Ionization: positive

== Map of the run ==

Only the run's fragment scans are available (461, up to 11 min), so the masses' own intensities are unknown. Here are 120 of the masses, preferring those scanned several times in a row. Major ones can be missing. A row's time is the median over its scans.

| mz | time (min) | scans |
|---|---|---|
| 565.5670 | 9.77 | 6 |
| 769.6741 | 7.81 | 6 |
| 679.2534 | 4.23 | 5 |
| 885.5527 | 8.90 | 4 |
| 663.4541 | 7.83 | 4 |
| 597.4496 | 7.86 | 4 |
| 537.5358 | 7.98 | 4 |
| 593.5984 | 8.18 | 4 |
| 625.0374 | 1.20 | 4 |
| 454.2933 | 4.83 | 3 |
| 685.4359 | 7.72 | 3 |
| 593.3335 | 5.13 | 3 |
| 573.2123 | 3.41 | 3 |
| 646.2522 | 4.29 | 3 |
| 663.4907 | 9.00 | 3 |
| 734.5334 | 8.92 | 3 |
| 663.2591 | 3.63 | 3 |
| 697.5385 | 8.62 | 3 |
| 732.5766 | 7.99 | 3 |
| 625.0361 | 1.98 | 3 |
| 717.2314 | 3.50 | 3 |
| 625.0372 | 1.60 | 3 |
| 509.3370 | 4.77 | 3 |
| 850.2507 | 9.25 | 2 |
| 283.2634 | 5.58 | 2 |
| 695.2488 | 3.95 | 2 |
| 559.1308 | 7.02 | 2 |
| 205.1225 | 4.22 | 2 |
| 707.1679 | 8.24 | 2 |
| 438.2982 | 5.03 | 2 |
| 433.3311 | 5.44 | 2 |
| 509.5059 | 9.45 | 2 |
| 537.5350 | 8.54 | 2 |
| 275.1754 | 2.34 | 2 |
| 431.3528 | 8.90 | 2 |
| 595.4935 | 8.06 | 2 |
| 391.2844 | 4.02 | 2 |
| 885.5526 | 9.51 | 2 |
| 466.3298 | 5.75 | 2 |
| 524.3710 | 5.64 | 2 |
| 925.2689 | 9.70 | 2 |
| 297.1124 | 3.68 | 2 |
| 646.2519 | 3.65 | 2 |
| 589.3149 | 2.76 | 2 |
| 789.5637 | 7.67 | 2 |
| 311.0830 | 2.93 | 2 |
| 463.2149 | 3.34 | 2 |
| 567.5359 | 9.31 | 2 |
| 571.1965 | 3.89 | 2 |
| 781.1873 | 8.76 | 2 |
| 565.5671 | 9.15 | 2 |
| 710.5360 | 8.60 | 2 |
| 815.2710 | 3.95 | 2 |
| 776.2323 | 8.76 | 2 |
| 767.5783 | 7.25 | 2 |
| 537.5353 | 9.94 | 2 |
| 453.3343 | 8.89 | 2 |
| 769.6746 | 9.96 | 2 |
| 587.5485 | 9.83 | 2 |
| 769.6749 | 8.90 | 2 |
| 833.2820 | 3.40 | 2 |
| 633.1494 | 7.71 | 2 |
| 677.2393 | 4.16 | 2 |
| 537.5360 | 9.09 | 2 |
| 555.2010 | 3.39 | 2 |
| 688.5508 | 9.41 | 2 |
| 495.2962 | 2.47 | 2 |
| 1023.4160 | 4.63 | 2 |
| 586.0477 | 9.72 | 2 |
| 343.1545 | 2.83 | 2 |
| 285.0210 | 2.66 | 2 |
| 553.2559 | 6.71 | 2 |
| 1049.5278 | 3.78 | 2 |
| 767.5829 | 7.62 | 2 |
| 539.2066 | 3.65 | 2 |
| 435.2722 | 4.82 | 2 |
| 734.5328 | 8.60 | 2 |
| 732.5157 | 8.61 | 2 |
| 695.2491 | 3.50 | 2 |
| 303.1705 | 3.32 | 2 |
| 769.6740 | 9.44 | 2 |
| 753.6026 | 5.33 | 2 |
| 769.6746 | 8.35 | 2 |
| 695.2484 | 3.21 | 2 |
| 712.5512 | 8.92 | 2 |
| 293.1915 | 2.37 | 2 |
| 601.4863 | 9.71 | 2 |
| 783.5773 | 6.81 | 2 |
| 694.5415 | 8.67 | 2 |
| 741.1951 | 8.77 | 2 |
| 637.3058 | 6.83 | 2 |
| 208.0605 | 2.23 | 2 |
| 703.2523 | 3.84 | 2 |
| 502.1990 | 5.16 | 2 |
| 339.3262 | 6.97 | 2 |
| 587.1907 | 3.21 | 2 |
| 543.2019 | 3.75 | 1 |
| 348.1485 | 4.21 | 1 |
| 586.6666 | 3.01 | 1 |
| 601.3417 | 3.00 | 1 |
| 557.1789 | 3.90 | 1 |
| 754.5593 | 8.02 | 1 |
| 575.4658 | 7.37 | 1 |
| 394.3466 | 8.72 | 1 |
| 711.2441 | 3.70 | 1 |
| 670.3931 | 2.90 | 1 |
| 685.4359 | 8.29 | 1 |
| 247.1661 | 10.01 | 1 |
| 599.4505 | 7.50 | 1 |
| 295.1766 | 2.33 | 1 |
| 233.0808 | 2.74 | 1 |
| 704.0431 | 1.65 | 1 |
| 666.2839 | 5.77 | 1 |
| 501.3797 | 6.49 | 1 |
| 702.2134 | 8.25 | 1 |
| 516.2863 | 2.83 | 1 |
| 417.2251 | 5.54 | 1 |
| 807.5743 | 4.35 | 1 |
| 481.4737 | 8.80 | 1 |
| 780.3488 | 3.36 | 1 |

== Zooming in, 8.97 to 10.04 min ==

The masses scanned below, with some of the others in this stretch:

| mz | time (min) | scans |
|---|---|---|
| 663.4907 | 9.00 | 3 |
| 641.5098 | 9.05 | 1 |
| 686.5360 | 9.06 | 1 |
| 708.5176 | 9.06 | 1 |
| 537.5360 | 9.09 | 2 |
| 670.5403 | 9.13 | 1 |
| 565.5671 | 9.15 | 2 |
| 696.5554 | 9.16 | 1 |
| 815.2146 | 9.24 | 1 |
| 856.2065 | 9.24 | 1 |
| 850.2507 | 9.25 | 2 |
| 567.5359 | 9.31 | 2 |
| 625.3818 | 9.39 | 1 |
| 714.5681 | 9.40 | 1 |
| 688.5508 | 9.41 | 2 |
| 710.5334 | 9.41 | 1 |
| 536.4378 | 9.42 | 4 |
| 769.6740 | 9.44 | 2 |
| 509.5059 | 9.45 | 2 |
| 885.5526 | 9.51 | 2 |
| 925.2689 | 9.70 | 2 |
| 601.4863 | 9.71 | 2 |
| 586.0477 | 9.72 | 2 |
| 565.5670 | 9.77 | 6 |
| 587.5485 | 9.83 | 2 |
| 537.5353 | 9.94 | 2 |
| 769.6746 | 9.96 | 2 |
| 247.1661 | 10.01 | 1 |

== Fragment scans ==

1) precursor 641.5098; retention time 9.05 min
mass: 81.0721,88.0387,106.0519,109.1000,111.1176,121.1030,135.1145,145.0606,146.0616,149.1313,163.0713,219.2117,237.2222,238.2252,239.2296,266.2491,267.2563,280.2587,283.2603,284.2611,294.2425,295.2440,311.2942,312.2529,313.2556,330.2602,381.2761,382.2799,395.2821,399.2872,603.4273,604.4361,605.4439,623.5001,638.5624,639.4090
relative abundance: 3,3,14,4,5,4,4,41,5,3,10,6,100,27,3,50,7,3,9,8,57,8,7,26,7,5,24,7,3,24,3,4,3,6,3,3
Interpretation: Ion C36H69N2O7+, likely [M+H]+ of C36H68N2O7; structure open. Likely class: Carboxylic acids and derivatives.
Peaks:
- 106.0519: C6H6N2+•
- 111.1176: C8H15+
- 145.0606: C5H9N2O3+
- 163.0713: C5H11N2O4+
- 219.2117: C16H27+
- 237.2222: C16H29O+
- 294.2425: C18H32NO2+
- 311.2942: C20H39O2+
- 312.2529: C18H34NO3+
- 381.2761: C21H37N2O4+
- 623.5001: C36H67N2O6+ (loss of H2O)
Structure candidates for C36H68N2O7 [M+H]+, most likely first:
- Topostin D (D640), CCCCCCCCCCCCCC(CC(=O)NCC(=O)NC(CO)C(=O)O)OC(=O)CCCCCCCCCCCC(C)C (21%)
- CC(C)CCCCCCCCCCCC(=O)OC(CCCCCCCCCCC(C)C)CC(=O)NCC(=O)NC(CO)C(=O)O (20%)
- NAGlySer 15:0/16:0, CCCCCCCCCCCCCCC(=O)OC(CCCCCCCC)CCCCCCC(=O)NCC(=O)NC(CO)C(=O)O (13%)
- none of these (46%)

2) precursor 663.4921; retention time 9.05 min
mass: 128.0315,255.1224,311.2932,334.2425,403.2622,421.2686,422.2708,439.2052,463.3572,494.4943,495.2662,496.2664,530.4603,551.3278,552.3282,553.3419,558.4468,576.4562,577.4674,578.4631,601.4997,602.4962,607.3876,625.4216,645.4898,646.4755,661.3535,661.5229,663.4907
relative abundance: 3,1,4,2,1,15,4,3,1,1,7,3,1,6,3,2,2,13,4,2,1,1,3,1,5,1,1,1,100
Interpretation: Elutes with scan 1, and the two masses fit one molecule, C36H68N2O7, as [M+H]+ there and [M+Na]+ here. [M+Na]+ of C36H68N2O7; a weak lead is Topostin D (D640), CCCCCCCCCCCCCC(CC(=O)NCC(=O)NC(CO)C(=O)O)OC(=O)CCCCCCCCCCCC(C)C or something close to it.

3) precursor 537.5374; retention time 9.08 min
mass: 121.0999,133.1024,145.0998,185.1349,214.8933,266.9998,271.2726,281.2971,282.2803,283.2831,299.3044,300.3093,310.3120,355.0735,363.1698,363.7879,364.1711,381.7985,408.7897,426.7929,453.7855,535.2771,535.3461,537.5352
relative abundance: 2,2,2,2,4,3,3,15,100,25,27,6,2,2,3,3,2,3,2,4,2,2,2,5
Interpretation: Best ion formula, uncertain: C34H69N2O2+. A better scan would help confirm this.

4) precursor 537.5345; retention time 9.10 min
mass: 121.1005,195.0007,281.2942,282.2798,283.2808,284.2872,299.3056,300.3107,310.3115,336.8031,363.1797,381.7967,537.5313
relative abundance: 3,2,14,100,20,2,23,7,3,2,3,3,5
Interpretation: Ion C34H69N2O2+, likely [M+H]+ of C34H68N2O2; structure open. A better scan would help confirm this.
Peaks:
- 282.2798: C18H36NO+
- 299.3056: C18H39N2O+
- 537.5313: precursor
Structure candidates for C34H68N2O2 [M+H]+, most likely first:
- N-[2-(hexadecanoylamino)ethyl]hexadecanamide, CCCCCCCCCCCCCCCC(=O)NCCNC(=O)CCCCCCCCCCCCCCC (25%)
- 2-hexyl-N-[2-(2-hexyldecanoylamino)ethyl]decanamide, CCCCCCCCC(CCCCCC)C(=O)NCCNC(=O)C(CCCCCC)CCCCCCCC (6%)
- none of these (69%)

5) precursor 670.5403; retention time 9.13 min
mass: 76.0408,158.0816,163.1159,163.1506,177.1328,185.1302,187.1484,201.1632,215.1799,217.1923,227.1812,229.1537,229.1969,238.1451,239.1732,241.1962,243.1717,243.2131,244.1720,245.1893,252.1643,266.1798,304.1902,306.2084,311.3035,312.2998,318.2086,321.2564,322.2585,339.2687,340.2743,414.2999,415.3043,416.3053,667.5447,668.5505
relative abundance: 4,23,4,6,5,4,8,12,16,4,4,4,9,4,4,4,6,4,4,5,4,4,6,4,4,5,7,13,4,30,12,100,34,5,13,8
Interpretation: [M+H-H2O]+ of C42H73NO6; a weak lead is CCCCCCCCCCCCCCCC(=O)OC1CCC2(C)C(CCC3C2CC(O)C2(C)C(C(C)CCC(=O)NCC(=O)O)CCC32)C1 or something close to it.
Peaks:
- 158.0816: C7H12NO3+
- 187.1484: C14H19+
- 201.1632: C15H21+
- 215.1799: C16H23+
- 245.1893: C17H25O+
- 304.1902: C18H26NO3+
- 339.2687: C24H35O+
- 414.2999: C26H40NO3+

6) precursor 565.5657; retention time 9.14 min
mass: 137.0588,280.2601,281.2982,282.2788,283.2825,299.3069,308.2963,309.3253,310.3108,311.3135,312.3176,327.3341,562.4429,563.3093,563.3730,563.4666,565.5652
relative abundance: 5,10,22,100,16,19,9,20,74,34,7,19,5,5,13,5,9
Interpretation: Likely N-[2-(hexadecanoylamino)ethyl]octadecanamide, CCCCCCCCCCCCCCCCCC(=O)NCCNC(=O)CCCCCCCCCCCCCCC or a close isomer (C36H72N2O2, [M+H]+). Likely class: Fatty Acyls. A better scan would help confirm this.
Peaks:
- 137.0588: C8H9O2+
- 282.2788: C18H36NO+
- 310.3108: C20H40NO+
- 565.5652: precursor

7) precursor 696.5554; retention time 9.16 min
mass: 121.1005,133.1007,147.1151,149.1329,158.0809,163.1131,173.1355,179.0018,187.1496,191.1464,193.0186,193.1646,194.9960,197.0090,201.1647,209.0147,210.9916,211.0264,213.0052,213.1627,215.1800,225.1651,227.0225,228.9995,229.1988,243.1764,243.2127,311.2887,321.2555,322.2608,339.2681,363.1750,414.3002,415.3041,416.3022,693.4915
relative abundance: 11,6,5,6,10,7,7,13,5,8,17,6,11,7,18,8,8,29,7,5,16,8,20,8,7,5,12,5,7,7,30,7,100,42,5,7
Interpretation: Best ion formula, uncertain: C44H74NO5+.
Peaks:
- 121.1005: C9H13+
- 133.1007: C10H13+
- 149.1329: C11H17+
- 158.0809: C7H12NO3+
- 201.1647: C15H21+
- 215.1800: C16H23+
- 339.2681: C24H35O+
- 414.3002: C26H40NO3+

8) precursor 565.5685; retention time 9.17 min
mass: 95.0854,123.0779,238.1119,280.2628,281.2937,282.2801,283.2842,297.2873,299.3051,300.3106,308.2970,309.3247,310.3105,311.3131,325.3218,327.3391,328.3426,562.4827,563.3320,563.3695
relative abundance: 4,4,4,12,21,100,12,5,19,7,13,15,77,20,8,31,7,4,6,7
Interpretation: Likely N-[2-(hexadecanoylamino)ethyl]octadecanamide, CCCCCCCCCCCCCCCCCC(=O)NCCNC(=O)CCCCCCCCCCCCCCC or a close isomer (C36H72N2O2, [M+H]+). Likely class: Fatty Acyls. A better scan would help confirm this.
Peaks:
- 95.0854: C7H11+
- 280.2628: C18H34NO+
- 282.2801: C18H36NO+
- 299.3051: C18H39N2O+
- 310.3105: C20H40NO+
- 325.3218: C20H41N2O+

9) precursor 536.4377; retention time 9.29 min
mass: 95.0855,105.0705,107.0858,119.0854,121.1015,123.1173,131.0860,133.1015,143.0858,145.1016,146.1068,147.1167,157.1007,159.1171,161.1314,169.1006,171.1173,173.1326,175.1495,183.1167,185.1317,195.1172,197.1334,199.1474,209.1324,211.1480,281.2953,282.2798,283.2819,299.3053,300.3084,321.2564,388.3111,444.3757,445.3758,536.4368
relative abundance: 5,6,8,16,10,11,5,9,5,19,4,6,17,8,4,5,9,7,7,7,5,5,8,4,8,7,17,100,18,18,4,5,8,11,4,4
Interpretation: Small ions: 173.1326 C13H17+, 171.1173 C13H15+, 159.1171 C12H15+, 147.1167 C11H15+, 145.1016 C11H13+, 133.1015 C10H13+, 131.0860 C10H11+, 123.1173 C9H15+, 121.1015 C9H13+, 119.0854 C9H11+, 107.0858 C8H11+, 95.0855 C7H11+. Formula: undetermined. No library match.

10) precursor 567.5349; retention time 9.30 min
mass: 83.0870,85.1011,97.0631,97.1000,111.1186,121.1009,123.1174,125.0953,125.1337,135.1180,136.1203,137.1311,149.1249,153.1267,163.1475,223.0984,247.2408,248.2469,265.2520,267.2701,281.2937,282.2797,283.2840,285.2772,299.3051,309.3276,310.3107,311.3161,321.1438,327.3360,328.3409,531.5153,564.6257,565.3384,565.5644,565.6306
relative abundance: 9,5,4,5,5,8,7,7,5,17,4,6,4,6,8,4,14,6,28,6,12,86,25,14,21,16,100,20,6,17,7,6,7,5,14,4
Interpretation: Best ion formula, uncertain: C36H71O4+. Some main peaks are unassigned, so the spectrum may be mixed.

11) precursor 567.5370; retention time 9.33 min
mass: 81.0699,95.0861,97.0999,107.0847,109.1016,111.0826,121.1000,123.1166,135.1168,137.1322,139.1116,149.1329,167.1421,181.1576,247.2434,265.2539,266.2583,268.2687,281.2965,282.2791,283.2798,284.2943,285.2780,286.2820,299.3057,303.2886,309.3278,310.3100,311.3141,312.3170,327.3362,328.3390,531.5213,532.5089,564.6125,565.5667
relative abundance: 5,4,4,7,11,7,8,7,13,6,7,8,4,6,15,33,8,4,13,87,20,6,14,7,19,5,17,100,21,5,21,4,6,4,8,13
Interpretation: Best ion formula, uncertain: C36H71O4+. A better scan would help confirm this. Some main peaks are unassigned, so the spectrum may be mixed.

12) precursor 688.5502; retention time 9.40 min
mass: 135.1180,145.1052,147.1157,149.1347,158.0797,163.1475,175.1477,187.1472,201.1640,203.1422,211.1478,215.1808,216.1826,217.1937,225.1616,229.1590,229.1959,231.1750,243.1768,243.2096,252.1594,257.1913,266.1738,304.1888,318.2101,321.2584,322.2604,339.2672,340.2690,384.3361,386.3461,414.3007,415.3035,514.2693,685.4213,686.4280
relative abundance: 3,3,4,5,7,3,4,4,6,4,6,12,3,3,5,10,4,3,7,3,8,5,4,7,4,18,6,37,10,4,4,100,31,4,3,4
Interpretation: [M+H]+ of C42H73NO6; a weak lead is CCCCCCCCCCCCCCCC(=O)OC1CCC2(C)C(CCC3C2CC(O)C2(C)C(C(C)CCC(=O)NCC(=O)O)CCC32)C1 or something close to it. Likely class: Steroids and steroid derivatives.
Peaks:
- 201.1640: C15H21+
- 211.1478: C16H19+
- 229.1590: C16H21O+
- 252.1594: C14H22NO3+
- 321.2584: C24H33+
- 414.3007: C26H40NO3+
Structure candidates for C42H73NO6 [M+H]+, most likely first:
- CCCCCCCCCCCCCCCC(=O)OC1CCC2(C)C(CCC3C2CC(O)C2(C)C(C(C)CCC(=O)NCC(=O)O)CCC32)C1 (43%)
- none of these (57%)

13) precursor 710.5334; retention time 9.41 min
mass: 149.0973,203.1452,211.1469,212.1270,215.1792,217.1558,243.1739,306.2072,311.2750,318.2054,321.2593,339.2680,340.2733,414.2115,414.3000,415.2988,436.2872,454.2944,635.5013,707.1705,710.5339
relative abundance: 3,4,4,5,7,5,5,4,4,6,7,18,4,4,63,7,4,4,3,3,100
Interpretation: Comes out with scan 12, and together they fit one molecule, C42H73NO6, as [M+H]+ there and [M+Na]+ here. That would make the ion C42H73NNaO6+.
Peaks:
- 215.1792: C16H23+
- 217.1558: C13H22NaO+
- 243.1739: C17H23O+
- 306.2072: C18H28NO3+
- 318.2054: C19H28NO3+
- 339.2680: C24H35O+
- 414.3000: C26H40NO3+
- 454.2944: C26H41NNaO4+
- 635.5013: C40H68NaO4+ (loss of C2H5NO2)
- 710.5339: precursor

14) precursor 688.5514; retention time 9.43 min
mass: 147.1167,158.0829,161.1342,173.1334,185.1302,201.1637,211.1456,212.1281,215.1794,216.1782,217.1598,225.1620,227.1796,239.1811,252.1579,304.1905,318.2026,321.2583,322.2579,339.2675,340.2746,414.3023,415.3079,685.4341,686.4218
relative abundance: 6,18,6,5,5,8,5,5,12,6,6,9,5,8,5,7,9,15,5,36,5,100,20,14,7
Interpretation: Ion formula C42H74NO6+; adduct and structure open.

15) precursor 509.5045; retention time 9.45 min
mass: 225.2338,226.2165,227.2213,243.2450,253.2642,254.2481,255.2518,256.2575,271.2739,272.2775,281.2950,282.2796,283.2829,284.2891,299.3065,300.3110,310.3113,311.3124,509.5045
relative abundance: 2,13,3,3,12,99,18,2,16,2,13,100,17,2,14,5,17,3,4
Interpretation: [M+H]+ of C32H64N2O2; a weak lead is N-[2-(tetradecanoylamino)ethyl]hexadecanamide, CCCCCCCCCCCCCCCC(=O)NCCNC(=O)CCCCCCCCCCCCC or something close to it.
Peaks:
- 226.2165: C14H28NO+
- 253.2642: C16H33N2+
- 254.2481: C16H32NO+
- 271.2739: C16H35N2O+
- 281.2950: C18H37N2+
- 282.2796: C18H36NO+
- 299.3065: C18H39N2O+
- 310.3113: C20H40NO+
- 509.5045: precursor

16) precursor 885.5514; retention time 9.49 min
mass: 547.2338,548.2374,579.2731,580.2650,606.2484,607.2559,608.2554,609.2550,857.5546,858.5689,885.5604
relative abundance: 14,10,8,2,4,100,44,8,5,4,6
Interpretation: Ion C55H73N4O6+, likely [M+H]+ of C55H72N4O6; structure open.
Peaks:
- 547.2338: C33H31N4O4+
- 607.2559: C35H35N4O6+
- 885.5604: precursor

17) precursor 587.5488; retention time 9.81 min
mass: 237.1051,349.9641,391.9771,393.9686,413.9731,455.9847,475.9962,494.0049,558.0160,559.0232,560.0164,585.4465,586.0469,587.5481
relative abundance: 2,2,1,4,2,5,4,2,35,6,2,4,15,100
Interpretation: Ion formula C36H72N2NaO2+; adduct and structure open. Another ion of the same compound would help confirm this.

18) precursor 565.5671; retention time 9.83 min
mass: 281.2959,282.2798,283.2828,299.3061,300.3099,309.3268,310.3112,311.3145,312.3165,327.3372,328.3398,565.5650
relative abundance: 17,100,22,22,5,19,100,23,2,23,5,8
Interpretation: Likely N-[2-(hexadecanoylamino)ethyl]octadecanamide, CCCCCCCCCCCCCCCCCC(=O)NCCNC(=O)CCCCCCCCCCCCCCC or a close isomer (C36H72N2O2, [M+H]+). Likely class: Fatty Acyls.
Peaks:
- 281.2959: C18H37N2+
- 282.2798: C18H36NO+
- 299.3061: C18H39N2O+
- 309.3268: C20H41N2+
- 310.3112: C20H40NO+
- 327.3372: C20H43N2O+
- 565.5650: precursor

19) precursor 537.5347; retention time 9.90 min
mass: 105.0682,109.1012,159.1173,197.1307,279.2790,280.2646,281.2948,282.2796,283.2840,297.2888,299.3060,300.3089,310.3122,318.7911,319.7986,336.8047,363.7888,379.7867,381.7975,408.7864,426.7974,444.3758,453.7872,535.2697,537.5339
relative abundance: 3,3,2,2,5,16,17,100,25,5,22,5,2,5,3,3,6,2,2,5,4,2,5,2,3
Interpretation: [M+H]+ of C34H68N2O2; a weak lead is N-[2-(hexadecanoylamino)ethyl]hexadecanamide, CCCCCCCCCCCCCCCC(=O)NCCNC(=O)CCCCCCCCCCCCCCC or something close to it. Likely class: Fatty Acyls.
Peaks:
- 279.2790: C18H35N2+
- 281.2948: C18H37N2+
- 282.2796: C18H36NO+
- 299.3060: C18H39N2O+
- 537.5339: precursor

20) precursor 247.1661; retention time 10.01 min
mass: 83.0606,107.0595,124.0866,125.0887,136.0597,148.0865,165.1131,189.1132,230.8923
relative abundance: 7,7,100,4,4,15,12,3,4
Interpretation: Best ion formula, uncertain: C12H19N6+.
Peaks:
- 83.0606: C4H7N2+
- 107.0595: C6H7N2+
- 124.0866: C6H10N3+
- 148.0865: C8H10N3+ (loss of C4H9N3)
- 165.1131: C8H13N4+ (loss of C4H6N2)

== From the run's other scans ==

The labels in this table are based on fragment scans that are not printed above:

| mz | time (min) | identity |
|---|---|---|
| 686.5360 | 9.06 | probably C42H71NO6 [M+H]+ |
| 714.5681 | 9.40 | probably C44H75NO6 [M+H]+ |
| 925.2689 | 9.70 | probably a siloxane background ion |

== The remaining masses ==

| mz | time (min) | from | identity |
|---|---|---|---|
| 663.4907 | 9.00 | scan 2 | tentatively Topostin D (D640) or an isomer, C36H68N2O7 [M+Na]+ |
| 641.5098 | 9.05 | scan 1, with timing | probably [M+H]+ of the molecule that gives 663.4907 (tentatively Topostin D (D640) or an isomer) |
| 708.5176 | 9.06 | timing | probably [M+Na]+ of the molecule that gives 686.5360 (C42H71NO6) |
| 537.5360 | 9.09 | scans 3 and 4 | probably C34H68N2O2 [M+H]+ |
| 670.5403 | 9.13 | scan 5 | tentatively CCCCCCCCCCCCCCCC(=O)OC1CCC2(C)C(CCC3C2CC(O)C2(C)C(C(C)CCC(=O)NCC(=O)O)CCC32)C1 or an isomer, C42H73NO6 [M+H-H2O]+ |
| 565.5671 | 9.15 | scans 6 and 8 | likely N-[2-(hexadecanoylamino)ethyl]octadecanamide or an isomer, C36H72N2O2 [M+H]+, usually a lab contaminant |
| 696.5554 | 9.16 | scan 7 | tentatively C44H74NO5+ |
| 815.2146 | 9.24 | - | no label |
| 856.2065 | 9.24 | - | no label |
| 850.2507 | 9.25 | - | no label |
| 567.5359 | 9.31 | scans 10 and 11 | tentatively C36H71O4+ (the spectrum may be mixed) |
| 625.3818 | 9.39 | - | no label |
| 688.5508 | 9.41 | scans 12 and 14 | tentatively CCCCCCCCCCCCCCCC(=O)OC1CCC2(C)C(CCC3C2CC(O)C2(C)C(C(C)CCC(=O)NCC(=O)O)CCC32)C1 or an isomer, C42H73NO6 [M+H]+ |
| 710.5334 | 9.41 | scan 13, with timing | probably [M+Na]+ of the molecule that gives 688.5508 (C42H73NO6) |
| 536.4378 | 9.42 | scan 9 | no label |
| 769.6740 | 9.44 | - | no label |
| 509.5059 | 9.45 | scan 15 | tentatively N-[2-(tetradecanoylamino)ethyl]hexadecanamide or an isomer, C32H64N2O2 [M+H]+, usually a lab contaminant |
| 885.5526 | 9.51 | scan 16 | probably C55H72N4O6 [M+H]+ |
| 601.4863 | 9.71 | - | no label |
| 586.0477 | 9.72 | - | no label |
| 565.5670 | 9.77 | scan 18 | likely N-[2-(hexadecanoylamino)ethyl]octadecanamide or an isomer, C36H72N2O2 [M+H]+, usually a lab contaminant |
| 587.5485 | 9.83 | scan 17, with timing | probably [M+Na]+ of the molecule that gives 565.5670 (likely N-[2-(hexadecanoylamino)ethyl]octadecanamide or an isomer), usually a lab contaminant |
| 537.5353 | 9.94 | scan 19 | tentatively N-[2-(hexadecanoylamino)ethyl]hexadecanamide or an isomer, C34H68N2O2 [M+H]+, usually a lab contaminant |
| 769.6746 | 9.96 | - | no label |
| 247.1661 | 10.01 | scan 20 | tentatively C12H19N6+ |

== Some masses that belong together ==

- At 9.00 min, 2 masses probably come from one molecule, tentatively Topostin D (D640) or an isomer (C36H68N2O7): 663.4907 [M+Na]+ and 641.5098 [M+H]+.
- At 9.06 min, 2 masses probably come from one molecule, C42H71NO6: 686.5360 [M+H]+ and 708.5176 [M+Na]+.
- At 9.41 min, 2 masses probably come from one molecule, tentatively CCCCCCCCCCCCCCCC(=O)OC1CCC2(C)C(CCC3C2CC(O)C2(C)C(C(C)CCC(=O)NCC(=O)O)CCC32)C1 or an isomer (C42H73NO6): 688.5508 [M+H]+ and 710.5334 [M+Na]+.
- At 9.77 min, 2 masses probably come from one molecule, likely N-[2-(hexadecanoylamino)ethyl]octadecanamide or an isomer (C36H72N2O2), usually a lab contaminant: 565.5670 [M+H]+ and 587.5485 [M+Na]+.